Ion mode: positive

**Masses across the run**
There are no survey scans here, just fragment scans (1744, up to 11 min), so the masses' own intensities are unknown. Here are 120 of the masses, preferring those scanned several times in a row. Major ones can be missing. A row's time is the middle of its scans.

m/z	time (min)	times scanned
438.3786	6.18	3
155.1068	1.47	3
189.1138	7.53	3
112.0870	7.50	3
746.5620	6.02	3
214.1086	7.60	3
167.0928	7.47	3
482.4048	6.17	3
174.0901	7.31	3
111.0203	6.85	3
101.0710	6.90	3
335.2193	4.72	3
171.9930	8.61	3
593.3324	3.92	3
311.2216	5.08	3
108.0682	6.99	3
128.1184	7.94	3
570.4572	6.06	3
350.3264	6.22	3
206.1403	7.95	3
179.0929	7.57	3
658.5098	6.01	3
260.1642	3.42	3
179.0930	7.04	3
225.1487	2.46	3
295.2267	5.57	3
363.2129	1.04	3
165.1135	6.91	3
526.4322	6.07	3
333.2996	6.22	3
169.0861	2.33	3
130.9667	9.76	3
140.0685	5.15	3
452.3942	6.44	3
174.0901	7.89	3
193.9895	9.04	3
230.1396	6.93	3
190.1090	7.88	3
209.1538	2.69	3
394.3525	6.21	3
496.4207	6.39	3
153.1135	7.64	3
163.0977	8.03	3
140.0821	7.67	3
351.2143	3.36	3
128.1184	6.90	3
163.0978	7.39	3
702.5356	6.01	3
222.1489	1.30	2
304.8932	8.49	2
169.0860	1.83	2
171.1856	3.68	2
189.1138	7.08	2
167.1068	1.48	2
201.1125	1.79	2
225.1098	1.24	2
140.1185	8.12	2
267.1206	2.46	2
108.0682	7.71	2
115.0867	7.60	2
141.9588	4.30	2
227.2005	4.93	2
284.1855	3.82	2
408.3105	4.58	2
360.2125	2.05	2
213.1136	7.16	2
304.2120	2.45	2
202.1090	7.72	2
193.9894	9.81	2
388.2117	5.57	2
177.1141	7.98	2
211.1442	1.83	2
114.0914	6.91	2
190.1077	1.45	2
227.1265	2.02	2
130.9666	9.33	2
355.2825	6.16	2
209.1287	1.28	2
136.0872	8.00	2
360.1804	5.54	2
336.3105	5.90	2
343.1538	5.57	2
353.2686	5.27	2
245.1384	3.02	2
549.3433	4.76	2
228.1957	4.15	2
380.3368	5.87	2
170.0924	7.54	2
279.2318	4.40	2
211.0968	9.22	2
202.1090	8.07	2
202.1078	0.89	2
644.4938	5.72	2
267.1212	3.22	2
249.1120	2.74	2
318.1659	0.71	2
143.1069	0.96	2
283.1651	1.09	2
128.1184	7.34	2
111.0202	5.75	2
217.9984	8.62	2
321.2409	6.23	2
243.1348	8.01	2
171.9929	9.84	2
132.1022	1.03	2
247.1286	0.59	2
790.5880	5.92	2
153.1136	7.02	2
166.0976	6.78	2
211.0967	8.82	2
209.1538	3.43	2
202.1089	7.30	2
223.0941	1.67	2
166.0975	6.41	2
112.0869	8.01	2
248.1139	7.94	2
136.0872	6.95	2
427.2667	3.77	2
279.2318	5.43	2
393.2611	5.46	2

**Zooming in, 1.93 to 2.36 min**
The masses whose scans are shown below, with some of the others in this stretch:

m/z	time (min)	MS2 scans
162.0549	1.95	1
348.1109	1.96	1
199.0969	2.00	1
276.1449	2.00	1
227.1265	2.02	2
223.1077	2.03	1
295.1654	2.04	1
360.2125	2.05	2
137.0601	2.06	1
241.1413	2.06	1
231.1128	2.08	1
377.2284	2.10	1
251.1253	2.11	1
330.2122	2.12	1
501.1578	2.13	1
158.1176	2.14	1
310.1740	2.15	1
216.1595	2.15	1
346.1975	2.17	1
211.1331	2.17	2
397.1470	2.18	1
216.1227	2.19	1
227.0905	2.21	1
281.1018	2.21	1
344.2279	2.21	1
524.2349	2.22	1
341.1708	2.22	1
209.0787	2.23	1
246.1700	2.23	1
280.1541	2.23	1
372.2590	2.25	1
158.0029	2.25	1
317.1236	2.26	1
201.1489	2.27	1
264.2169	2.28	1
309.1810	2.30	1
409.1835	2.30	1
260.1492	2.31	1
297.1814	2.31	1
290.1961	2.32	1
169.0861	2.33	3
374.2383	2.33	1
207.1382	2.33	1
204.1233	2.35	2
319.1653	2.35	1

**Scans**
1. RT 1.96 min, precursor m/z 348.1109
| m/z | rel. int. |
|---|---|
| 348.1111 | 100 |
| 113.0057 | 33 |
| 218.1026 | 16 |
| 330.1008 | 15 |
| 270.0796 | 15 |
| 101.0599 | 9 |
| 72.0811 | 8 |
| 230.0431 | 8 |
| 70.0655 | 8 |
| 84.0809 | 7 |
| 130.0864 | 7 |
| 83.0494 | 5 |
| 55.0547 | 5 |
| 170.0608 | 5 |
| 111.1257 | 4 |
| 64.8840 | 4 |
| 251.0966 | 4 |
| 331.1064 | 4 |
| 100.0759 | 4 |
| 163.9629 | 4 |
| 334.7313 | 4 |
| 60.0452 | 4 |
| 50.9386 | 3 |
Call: Losses from the precursor: H2O to 330.1008. Tentative formulas, best first: C14H22NO7S+, score 0.86. Top candidate: [M+H]+ of C14H21NO7S. If C14H22NO7S+: peaks explained: 330.1008 C14H20NO6S+, 270.0796 C12H16NO4S+, 218.1026 C9H16NO5+, 170.0608 C11H8NO+, 130.0864 C6H12NO2+, 113.0057 C5H5OS+, 101.0599 C5H9O2+, 100.0759 C5H10NO+, 84.0809 C5H10N+, 83.0494 C5H7O+, 72.0811 C4H10N+, 70.0655 C4H8N+, 60.0452 C2H6NO+, 55.0547 C4H7+.

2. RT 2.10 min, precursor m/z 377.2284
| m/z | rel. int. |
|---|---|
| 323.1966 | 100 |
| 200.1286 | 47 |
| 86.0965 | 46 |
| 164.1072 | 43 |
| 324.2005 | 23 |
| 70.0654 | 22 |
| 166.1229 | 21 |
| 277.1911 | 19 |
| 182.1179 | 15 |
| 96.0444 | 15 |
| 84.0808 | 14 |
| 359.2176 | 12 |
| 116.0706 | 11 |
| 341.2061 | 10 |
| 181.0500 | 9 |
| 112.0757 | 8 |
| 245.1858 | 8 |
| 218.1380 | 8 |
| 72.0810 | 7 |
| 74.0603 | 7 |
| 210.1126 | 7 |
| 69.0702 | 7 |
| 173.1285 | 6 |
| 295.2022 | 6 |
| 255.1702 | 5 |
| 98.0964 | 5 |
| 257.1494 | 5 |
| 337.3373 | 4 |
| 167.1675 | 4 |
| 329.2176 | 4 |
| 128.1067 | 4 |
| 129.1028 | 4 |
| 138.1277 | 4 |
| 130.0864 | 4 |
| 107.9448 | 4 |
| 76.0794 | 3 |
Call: C17H33N2O7+; most likely C17H32N2O7 as [M+H]+. No structure assigned.
Fragment ions:
- 69.0702 C5H9+
- 70.0654 C4H8N+
- 72.0810 C4H10N+
- 74.0603 C3H8NO+
- 84.0808 C5H10N+
- 86.0965 C5H12N+
- 96.0444 C5H6NO+
- 98.0964 C6H12N+
- 112.0757 C6H10NO+
- 116.0706 C5H10NO2+
- 128.1067 C7H14NO+
- 129.1028 C6H13N2O+
- 130.0864 C6H12NO2+
- 138.1277 C9H16N+
- 164.1072 C10H14NO+
- 166.1229 C10H16NO+
- 173.1285 C8H17N2O2+
- 181.0500 C9H9O4+
- 182.1179 C10H16NO2+
- 200.1286 C10H18NO3+
- 218.1380 C10H20NO4+
- 245.1858 C12H25N2O3+
- 255.1702 C13H23N2O3+
- 257.1494 C12H21N2O4+
- 277.1911 C16H25N2O2+
- 295.2022 C16H27N2O3+
- 323.1966 C17H27N2O4+ (loss of 3 H2O)
- 359.2176 C17H31N2O6+ (loss of H2O)

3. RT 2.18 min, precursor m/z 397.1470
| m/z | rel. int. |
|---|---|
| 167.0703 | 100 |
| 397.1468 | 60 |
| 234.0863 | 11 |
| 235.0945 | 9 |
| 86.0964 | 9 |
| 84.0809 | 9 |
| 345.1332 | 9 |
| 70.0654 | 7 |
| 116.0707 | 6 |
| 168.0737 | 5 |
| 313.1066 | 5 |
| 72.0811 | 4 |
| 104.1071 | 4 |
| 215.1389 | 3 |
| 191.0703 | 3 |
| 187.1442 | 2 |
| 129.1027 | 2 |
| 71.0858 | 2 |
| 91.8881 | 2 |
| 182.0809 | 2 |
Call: C17H26NaO9+; most likely C17H26O9 as [M+Na]+. No structure assigned.
Fragment ions:
- 167.0703 C9H11O3+
- 234.0863 C11H15NaO4+•
- 235.0945 C11H16NaO4+
- 397.1468 C17H26NaO9+ precursor
Possible structures for C17H26O9 [M+Na]+ (probability):
- Dihydrosyringin, COc1cc(CCCO)cc(OC)c1OC1OC(CO)C(O)C(O)C1O: 0.43
- something else: 0.57

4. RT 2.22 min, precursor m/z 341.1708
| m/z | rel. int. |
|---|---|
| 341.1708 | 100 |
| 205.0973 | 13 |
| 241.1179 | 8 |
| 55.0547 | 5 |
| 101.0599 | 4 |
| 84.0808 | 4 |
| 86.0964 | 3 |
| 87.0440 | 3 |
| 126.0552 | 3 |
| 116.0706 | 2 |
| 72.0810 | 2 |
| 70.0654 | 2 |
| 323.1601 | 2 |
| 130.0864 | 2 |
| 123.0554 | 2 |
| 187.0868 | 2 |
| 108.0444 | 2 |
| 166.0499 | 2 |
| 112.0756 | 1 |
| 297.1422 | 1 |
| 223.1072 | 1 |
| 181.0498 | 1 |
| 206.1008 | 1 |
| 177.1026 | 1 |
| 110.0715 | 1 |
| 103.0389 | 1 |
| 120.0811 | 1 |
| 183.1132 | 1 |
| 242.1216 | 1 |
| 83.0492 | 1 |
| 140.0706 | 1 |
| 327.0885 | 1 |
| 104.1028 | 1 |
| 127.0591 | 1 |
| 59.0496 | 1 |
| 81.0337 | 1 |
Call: C16H25N2O6+; most likely C16H24N2O6 as [M+H]+. No structure assigned.
Fragment ions:
- 55.0547 C4H7+
- 59.0496 C3H7O+
- 70.0654 C4H8N+
- 72.0810 C4H10N+
- 81.0337 C5H5O+
- 83.0492 C5H7O+
- 84.0808 C5H10N+
- 86.0964 C5H12N+
- 87.0440 C4H7O2+
- 101.0599 C5H9O2+
- 103.0389 C4H7O3+
- 108.0444 C6H6NO+
- 112.0756 C6H10NO+
- 116.0706 C5H10NO2+
- 120.0811 C8H10N+
- 123.0554 C6H7N2O+
- 126.0552 C6H8NO2+
- 130.0864 C6H12NO2+
- 140.0706 C7H10NO2+
- 166.0499 C8H8NO3+
- 177.1026 C10H13N2O+
- 181.0498 C9H9O4+
- 183.1132 C9H15N2O2+
- 187.0868 C11H11N2O+
- 205.0973 C11H13N2O2+
- 223.1072 C11H15N2O3+
- 241.1179 C11H17N2O4+
- 323.1601 C16H23N2O5+ (loss of H2O)
- 341.1708 C16H25N2O6+ precursor

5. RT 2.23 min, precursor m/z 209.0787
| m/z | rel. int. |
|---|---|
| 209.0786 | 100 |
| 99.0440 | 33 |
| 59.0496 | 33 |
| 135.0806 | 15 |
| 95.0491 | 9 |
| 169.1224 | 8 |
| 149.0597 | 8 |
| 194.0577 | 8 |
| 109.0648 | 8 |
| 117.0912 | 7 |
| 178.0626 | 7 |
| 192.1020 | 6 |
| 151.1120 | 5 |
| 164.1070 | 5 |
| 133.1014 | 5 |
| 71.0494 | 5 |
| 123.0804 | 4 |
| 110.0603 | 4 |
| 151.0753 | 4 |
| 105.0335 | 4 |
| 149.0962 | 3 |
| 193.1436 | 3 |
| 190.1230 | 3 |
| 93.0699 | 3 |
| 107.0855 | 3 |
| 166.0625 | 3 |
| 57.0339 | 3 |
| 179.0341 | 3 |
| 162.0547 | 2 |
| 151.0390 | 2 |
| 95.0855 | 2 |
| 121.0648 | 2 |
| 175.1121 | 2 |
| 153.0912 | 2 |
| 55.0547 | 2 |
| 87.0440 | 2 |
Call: By mass alone: 153.0912 C9H13O2+, 123.0804 C8H11O+, 117.0912 C6H13O2+, 109.0648 C7H9O+, 107.0855 C8H11+, 99.0440 C5H7O2+, 95.0855 C7H11+, 95.0491 C6H7O+, 93.0699 C7H9+, 87.0440 C4H7O2+, 71.0494 C4H7O+, 59.0496 C3H7O+, 57.0339 C3H5O+, 55.0547 C4H7+.

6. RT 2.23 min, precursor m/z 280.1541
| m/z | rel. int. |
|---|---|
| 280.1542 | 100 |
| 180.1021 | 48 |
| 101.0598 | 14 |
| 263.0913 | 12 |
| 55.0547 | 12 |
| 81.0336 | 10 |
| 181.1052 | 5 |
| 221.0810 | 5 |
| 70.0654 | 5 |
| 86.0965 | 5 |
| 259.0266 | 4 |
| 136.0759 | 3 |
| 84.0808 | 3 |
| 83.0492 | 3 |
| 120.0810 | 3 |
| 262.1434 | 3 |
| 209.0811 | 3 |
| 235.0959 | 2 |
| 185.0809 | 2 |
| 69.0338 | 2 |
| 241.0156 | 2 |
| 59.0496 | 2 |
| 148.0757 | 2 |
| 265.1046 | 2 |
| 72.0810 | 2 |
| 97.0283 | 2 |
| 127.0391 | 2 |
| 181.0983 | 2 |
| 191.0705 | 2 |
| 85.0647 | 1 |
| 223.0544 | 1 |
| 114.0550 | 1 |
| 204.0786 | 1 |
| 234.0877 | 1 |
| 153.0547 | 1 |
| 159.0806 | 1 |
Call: The ion is C15H22NO4+.
Fragment ions:
- 55.0547 C4H7+
- 59.0496 C3H7O+
- 69.0338 C4H5O+
- 70.0654 C4H8N+
- 81.0336 C5H5O+
- 83.0492 C5H7O+
- 84.0808 C5H10N+
- 86.0965 C5H12N+
- 101.0598 C5H9O2+
- 120.0810 C8H10N+
- 136.0759 C8H10NO+
- 180.1021 C10H14NO2+
- 185.0809 C9H13O4+ (loss of C6H9N)
- 209.0811 C11H13O4+ (loss of C4H9N)
- 221.0810 C12H13O4+ (loss of C3H9N)
- 235.0959 C13H15O4+ (loss of C2H7N)
- 262.1434 C15H20NO3+ (loss of H2O)
- 280.1542 C15H22NO4+ precursor

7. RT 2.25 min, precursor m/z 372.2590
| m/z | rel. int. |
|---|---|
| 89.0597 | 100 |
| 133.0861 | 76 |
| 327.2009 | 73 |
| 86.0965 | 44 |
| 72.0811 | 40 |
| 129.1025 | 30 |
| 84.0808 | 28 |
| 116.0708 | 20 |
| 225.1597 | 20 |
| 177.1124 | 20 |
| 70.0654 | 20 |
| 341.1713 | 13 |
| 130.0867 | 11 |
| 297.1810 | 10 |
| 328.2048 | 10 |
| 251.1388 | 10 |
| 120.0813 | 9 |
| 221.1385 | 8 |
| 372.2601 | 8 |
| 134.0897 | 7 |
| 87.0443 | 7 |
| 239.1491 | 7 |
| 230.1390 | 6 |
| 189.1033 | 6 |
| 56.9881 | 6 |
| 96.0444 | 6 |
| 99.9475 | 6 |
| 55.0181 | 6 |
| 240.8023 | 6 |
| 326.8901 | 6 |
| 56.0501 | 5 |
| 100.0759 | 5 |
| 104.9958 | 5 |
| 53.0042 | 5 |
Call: The ion is C16H38NO8+. Class: Organooxygen compounds. A better scan would help confirm this.
Fragment ions:
- 55.0181 C3H3O+
- 87.0443 C4H7O2+
- 89.0597 C4H9O2+
- 133.0861 C6H13O3+
- 177.1124 C8H17O4+
- 239.1491 C10H23O6+
- 327.2009 C14H31O8+ (loss of C2H7N)
- 372.2601 C16H38NO8+ precursor

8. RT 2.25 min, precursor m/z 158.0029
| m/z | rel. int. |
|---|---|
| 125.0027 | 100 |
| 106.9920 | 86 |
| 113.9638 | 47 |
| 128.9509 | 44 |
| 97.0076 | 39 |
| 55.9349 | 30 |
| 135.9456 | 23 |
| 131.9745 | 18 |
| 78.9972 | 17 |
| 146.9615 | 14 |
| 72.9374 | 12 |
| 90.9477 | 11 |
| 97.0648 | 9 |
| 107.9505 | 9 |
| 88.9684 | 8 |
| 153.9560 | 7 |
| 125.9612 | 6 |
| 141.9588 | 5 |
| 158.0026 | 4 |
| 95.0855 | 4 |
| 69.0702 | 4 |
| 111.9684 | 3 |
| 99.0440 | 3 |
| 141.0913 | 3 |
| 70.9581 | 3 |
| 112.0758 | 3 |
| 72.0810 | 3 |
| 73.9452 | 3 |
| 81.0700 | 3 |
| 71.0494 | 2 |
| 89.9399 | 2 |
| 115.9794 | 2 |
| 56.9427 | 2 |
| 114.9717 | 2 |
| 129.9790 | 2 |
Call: Likely iron adduct ion: FeC5H10O2+. A better scan would help confirm this.

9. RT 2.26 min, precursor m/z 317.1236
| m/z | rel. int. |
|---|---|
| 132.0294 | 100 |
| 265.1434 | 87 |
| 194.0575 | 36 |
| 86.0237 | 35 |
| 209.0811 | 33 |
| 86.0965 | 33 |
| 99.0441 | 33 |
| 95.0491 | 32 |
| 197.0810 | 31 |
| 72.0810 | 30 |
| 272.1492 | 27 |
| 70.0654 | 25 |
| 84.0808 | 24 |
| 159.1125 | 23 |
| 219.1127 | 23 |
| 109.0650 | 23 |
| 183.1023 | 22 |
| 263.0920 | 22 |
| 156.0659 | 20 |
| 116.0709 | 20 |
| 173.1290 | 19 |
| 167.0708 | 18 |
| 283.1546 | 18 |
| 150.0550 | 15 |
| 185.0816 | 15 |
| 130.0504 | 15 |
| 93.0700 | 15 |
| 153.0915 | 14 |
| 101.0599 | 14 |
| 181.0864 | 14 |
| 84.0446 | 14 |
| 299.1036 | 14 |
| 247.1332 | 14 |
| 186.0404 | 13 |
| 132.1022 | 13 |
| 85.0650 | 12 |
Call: Losses from the precursor: 3 H2O to 263.0920, C5H8O4 to 185.0816. By mass alone: 167.0708 C9H11O3+, 159.1125 C7H15N2O2+, 156.0659 C7H10NO3+, 153.0915 C9H13O2+, 132.1022 C6H14NO2+, 130.0504 C5H8NO3+, 116.0709 C5H10NO2+, 109.0650 C7H9O+, 101.0599 C5H9O2+, 99.0441 C5H7O2+, 95.0491 C6H7O+, 93.0700 C7H9+, 86.0965 C5H12N+, 86.0237 C3H4NO2+, 85.0650 C5H9O+, 84.0808 C5H10N+, 84.0446 C4H6NO+, 72.0810 C4H10N+, 70.0654 C4H8N+.

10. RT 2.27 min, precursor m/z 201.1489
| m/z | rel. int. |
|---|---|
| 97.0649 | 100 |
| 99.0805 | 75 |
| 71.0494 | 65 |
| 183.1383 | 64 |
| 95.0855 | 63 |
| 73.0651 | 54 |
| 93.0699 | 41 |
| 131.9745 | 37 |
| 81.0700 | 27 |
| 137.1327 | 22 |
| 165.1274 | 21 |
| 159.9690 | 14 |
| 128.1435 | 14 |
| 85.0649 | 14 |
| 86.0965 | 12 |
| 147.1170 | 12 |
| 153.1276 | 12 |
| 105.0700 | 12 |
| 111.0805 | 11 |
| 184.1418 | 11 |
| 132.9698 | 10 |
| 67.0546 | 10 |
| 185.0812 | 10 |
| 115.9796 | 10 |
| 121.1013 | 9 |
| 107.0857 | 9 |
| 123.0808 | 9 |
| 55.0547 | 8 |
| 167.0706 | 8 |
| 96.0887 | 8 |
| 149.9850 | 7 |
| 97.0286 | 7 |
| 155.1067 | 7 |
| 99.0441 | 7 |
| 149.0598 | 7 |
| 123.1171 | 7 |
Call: Losses from the precursor: H2O to 183.1383, 2 H2O to 165.1274, 3 H2O to 147.1170, CH2O2 + H2O to 137.1327. By mass alone: 155.1067 C9H15O2+, 153.1276 C10H17O+, 137.1327 C10H17+, 128.1435 C8H18N+, 123.1171 C9H15+, 111.0805 C7H11O+, 99.0805 C6H11O+, 99.0441 C5H7O2+, 97.0649 C6H9O+, 95.0855 C7H11+, 85.0649 C5H9O+, 81.0700 C6H9+, 73.0651 C4H9O+, 71.0494 C4H7O+, 67.0546 C5H7+, 55.0547 C4H7+.

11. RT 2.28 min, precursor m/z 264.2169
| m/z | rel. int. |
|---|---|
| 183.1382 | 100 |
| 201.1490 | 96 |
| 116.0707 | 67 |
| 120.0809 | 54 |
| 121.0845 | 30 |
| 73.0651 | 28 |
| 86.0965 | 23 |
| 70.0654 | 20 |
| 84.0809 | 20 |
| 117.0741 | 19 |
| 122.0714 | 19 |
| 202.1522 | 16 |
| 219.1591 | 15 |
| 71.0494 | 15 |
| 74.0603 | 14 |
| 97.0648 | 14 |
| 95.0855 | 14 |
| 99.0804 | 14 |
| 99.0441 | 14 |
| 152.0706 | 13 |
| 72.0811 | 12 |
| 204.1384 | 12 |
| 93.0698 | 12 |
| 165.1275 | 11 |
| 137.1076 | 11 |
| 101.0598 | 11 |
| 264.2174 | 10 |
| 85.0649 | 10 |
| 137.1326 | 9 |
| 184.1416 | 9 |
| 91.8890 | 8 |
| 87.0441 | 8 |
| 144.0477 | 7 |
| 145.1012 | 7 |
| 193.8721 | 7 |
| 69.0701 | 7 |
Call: Best ion formula, uncertain: C13H30NO4+.
Fragment ions:
- 69.0701 C5H9+
- 71.0494 C4H7O+
- 73.0651 C4H9O+
- 85.0649 C5H9O+
- 87.0441 C4H7O2+
- 93.0698 C7H9+
- 95.0855 C7H11+
- 97.0648 C6H9O+
- 99.0441 C5H7O2+
- 99.0804 C6H11O+
- 101.0598 C5H9O2+
- 137.1326 C10H17+
- 145.1012 C11H13+
- 165.1275 C11H17O+
- 183.1382 C11H19O2+
- 201.1490 C11H21O3+
- 219.1591 C11H23O4+ (loss of C2H7N)
- 264.2174 C13H30NO4+ precursor

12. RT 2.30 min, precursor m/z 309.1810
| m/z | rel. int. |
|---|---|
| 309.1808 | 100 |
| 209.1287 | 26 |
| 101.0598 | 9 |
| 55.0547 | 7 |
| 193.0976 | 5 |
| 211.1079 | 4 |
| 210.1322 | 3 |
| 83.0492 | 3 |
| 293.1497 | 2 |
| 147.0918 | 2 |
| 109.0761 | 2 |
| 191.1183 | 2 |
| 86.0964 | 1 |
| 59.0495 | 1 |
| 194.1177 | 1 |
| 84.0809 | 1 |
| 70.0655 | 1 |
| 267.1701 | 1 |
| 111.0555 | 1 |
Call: C16H25N2O4+; most likely C16H24N2O4 as [M+H]+. No structure assigned. A better scan would help confirm this.
Fragment ions:
- 55.0547 C4H7+
- 59.0495 C3H7O+
- 83.0492 C5H7O+
- 86.0964 C5H12N+
- 101.0598 C5H9O2+
- 109.0761 C6H9N2+
- 147.0918 C9H11N2+
- 191.1183 C11H15N2O+
- 193.0976 C10H13N2O2+
- 209.1287 C11H17N2O2+
- 211.1079 C10H15N2O3+ (loss of C6H10O)
- 293.1497 C15H21N2O4+ (loss of CH4)
- 309.1808 C16H25N2O4+ precursor

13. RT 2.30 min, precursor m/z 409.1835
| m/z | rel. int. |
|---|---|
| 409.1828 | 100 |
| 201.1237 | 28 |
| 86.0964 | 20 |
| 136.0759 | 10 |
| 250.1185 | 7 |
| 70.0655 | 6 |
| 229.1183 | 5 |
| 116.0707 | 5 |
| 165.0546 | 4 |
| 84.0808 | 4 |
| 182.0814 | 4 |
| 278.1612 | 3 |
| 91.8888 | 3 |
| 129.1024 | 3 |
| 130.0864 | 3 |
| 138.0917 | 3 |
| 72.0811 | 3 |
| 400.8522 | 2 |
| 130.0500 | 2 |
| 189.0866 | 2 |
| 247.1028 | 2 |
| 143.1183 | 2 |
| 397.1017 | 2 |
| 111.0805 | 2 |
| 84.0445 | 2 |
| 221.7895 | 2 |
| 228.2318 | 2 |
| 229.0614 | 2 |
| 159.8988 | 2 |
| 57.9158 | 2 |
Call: By mass alone: 143.1183 C7H15N2O+, 138.0917 C8H12NO+, 136.0759 C8H10NO+, 130.0864 C6H12NO2+, 130.0500 C5H8NO3+, 129.1024 C6H13N2O+, 116.0707 C5H10NO2+, 111.0805 C7H11O+, 86.0964 C5H12N+, 84.0808 C5H10N+, 84.0445 C4H6NO+, 72.0811 C4H10N+, 70.0655 C4H8N+.

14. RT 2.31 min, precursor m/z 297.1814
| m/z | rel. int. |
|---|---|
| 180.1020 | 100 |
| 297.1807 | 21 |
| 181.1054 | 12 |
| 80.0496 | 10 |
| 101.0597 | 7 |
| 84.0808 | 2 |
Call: By mass alone: 101.0597 C5H9O2+, 80.0496 C5H6N+. Tentative formulas, best first: C15H25N2O4+, score 0.43.

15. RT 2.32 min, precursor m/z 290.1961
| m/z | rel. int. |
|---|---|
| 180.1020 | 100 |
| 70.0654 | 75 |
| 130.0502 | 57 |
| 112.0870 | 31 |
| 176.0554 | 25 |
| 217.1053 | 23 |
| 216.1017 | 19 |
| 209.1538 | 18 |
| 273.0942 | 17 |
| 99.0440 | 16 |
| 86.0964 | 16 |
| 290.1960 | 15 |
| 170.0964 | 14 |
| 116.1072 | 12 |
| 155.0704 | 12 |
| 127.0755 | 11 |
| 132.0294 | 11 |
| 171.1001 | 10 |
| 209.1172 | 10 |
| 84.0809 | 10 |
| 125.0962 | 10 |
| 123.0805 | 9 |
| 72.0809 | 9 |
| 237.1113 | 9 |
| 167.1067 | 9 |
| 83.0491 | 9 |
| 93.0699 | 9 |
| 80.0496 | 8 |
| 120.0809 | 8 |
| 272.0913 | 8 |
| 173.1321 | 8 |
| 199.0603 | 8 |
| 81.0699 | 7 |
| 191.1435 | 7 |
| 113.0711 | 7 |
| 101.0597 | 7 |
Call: Best ion formula, uncertain: C14H28NO5+. A better scan would help confirm this.
Fragment ions:
- 70.0654 C4H8N+
- 72.0809 C4H10N+
- 80.0496 C5H6N+
- 81.0699 C6H9+
- 83.0491 C5H7O+
- 84.0809 C5H10N+
- 86.0964 C5H12N+
- 93.0699 C7H9+
- 99.0440 C5H7O2+
- 101.0597 C5H9O2+
- 116.1072 C6H14NO+
- 120.0809 C8H10N+
- 123.0805 C8H11O+
- 125.0962 C8H13O+
- 127.0755 C7H11O2+
- 130.0502 C5H8NO3+
- 132.0294 C4H6NO4+
- 155.0704 C8H11O3+
- 173.1321 C13H17+
- 176.0554 C6H10NO5+
- 191.1435 C13H19O+
- 209.1172 C12H17O3+
- 209.1538 C13H21O2+
- 290.1960 C14H28NO5+ precursor

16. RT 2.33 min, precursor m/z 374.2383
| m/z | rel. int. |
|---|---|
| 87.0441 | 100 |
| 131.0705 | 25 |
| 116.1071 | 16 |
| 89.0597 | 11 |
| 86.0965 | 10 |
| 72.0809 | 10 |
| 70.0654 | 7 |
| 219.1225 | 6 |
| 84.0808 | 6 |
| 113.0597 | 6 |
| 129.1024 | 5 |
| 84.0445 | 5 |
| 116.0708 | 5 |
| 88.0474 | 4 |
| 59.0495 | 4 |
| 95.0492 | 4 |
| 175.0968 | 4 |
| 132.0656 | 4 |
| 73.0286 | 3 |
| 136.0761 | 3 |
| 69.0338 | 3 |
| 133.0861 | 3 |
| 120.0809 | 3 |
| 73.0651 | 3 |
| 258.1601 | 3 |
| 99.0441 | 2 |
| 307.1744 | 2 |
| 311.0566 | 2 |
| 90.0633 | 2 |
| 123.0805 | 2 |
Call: By mass alone: 131.0705 C6H11O3+, 129.1024 C6H13N2O+, 116.1071 C6H14NO+, 113.0597 C6H9O2+, 89.0597 C4H9O2+, 87.0441 C4H7O2+, 86.0965 C5H12N+, 84.0808 C5H10N+, 72.0809 C4H10N+, 70.0654 C4H8N+.

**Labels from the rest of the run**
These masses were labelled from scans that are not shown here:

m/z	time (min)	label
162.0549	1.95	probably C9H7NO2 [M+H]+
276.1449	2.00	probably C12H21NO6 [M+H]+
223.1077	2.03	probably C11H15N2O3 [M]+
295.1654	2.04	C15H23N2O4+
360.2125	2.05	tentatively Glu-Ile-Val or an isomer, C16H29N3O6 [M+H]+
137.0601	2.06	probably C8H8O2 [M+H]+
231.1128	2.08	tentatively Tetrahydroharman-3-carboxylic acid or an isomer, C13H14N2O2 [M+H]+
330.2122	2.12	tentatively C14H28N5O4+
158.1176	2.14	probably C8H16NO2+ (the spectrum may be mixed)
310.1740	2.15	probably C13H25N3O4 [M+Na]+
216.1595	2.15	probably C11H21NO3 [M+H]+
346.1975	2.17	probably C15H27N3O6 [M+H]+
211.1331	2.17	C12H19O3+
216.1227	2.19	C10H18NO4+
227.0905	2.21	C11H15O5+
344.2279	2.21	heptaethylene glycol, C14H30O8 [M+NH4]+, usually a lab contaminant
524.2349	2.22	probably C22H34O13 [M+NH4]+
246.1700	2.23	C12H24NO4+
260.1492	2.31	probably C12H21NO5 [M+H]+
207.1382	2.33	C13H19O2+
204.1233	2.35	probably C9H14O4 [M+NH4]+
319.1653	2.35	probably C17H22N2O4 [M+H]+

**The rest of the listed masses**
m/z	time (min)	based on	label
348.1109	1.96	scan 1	no label
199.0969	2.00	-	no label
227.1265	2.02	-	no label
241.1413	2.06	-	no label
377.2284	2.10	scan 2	probably C17H32N2O7 [M+H]+
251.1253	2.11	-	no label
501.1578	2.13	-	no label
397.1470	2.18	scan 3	probably C17H26O9 [M+Na]+
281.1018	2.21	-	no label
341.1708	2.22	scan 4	probably C16H24N2O6 [M+H]+
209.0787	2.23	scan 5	no label
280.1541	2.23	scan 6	C15H22NO4+
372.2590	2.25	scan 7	probably C16H38NO8+
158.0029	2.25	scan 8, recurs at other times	probably an iron adduct ion (perhaps background, or a peak's tail)
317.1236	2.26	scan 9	no label
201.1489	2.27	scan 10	no label
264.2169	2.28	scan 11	tentatively C13H30NO4+
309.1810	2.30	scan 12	probably C16H24N2O4 [M+H]+
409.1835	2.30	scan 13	no label
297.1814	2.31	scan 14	no label
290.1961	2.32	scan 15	tentatively C14H28NO5+
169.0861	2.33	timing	probably [M+H-H2O]+ of the molecule that gives 204.1233 (C9H14O4)
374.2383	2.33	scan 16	no label

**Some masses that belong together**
- At 2.35 min, 2 masses probably come from one molecule, C9H14O4: 204.1233 [M+NH4]+ and 169.0861 [M+H-H2O]+.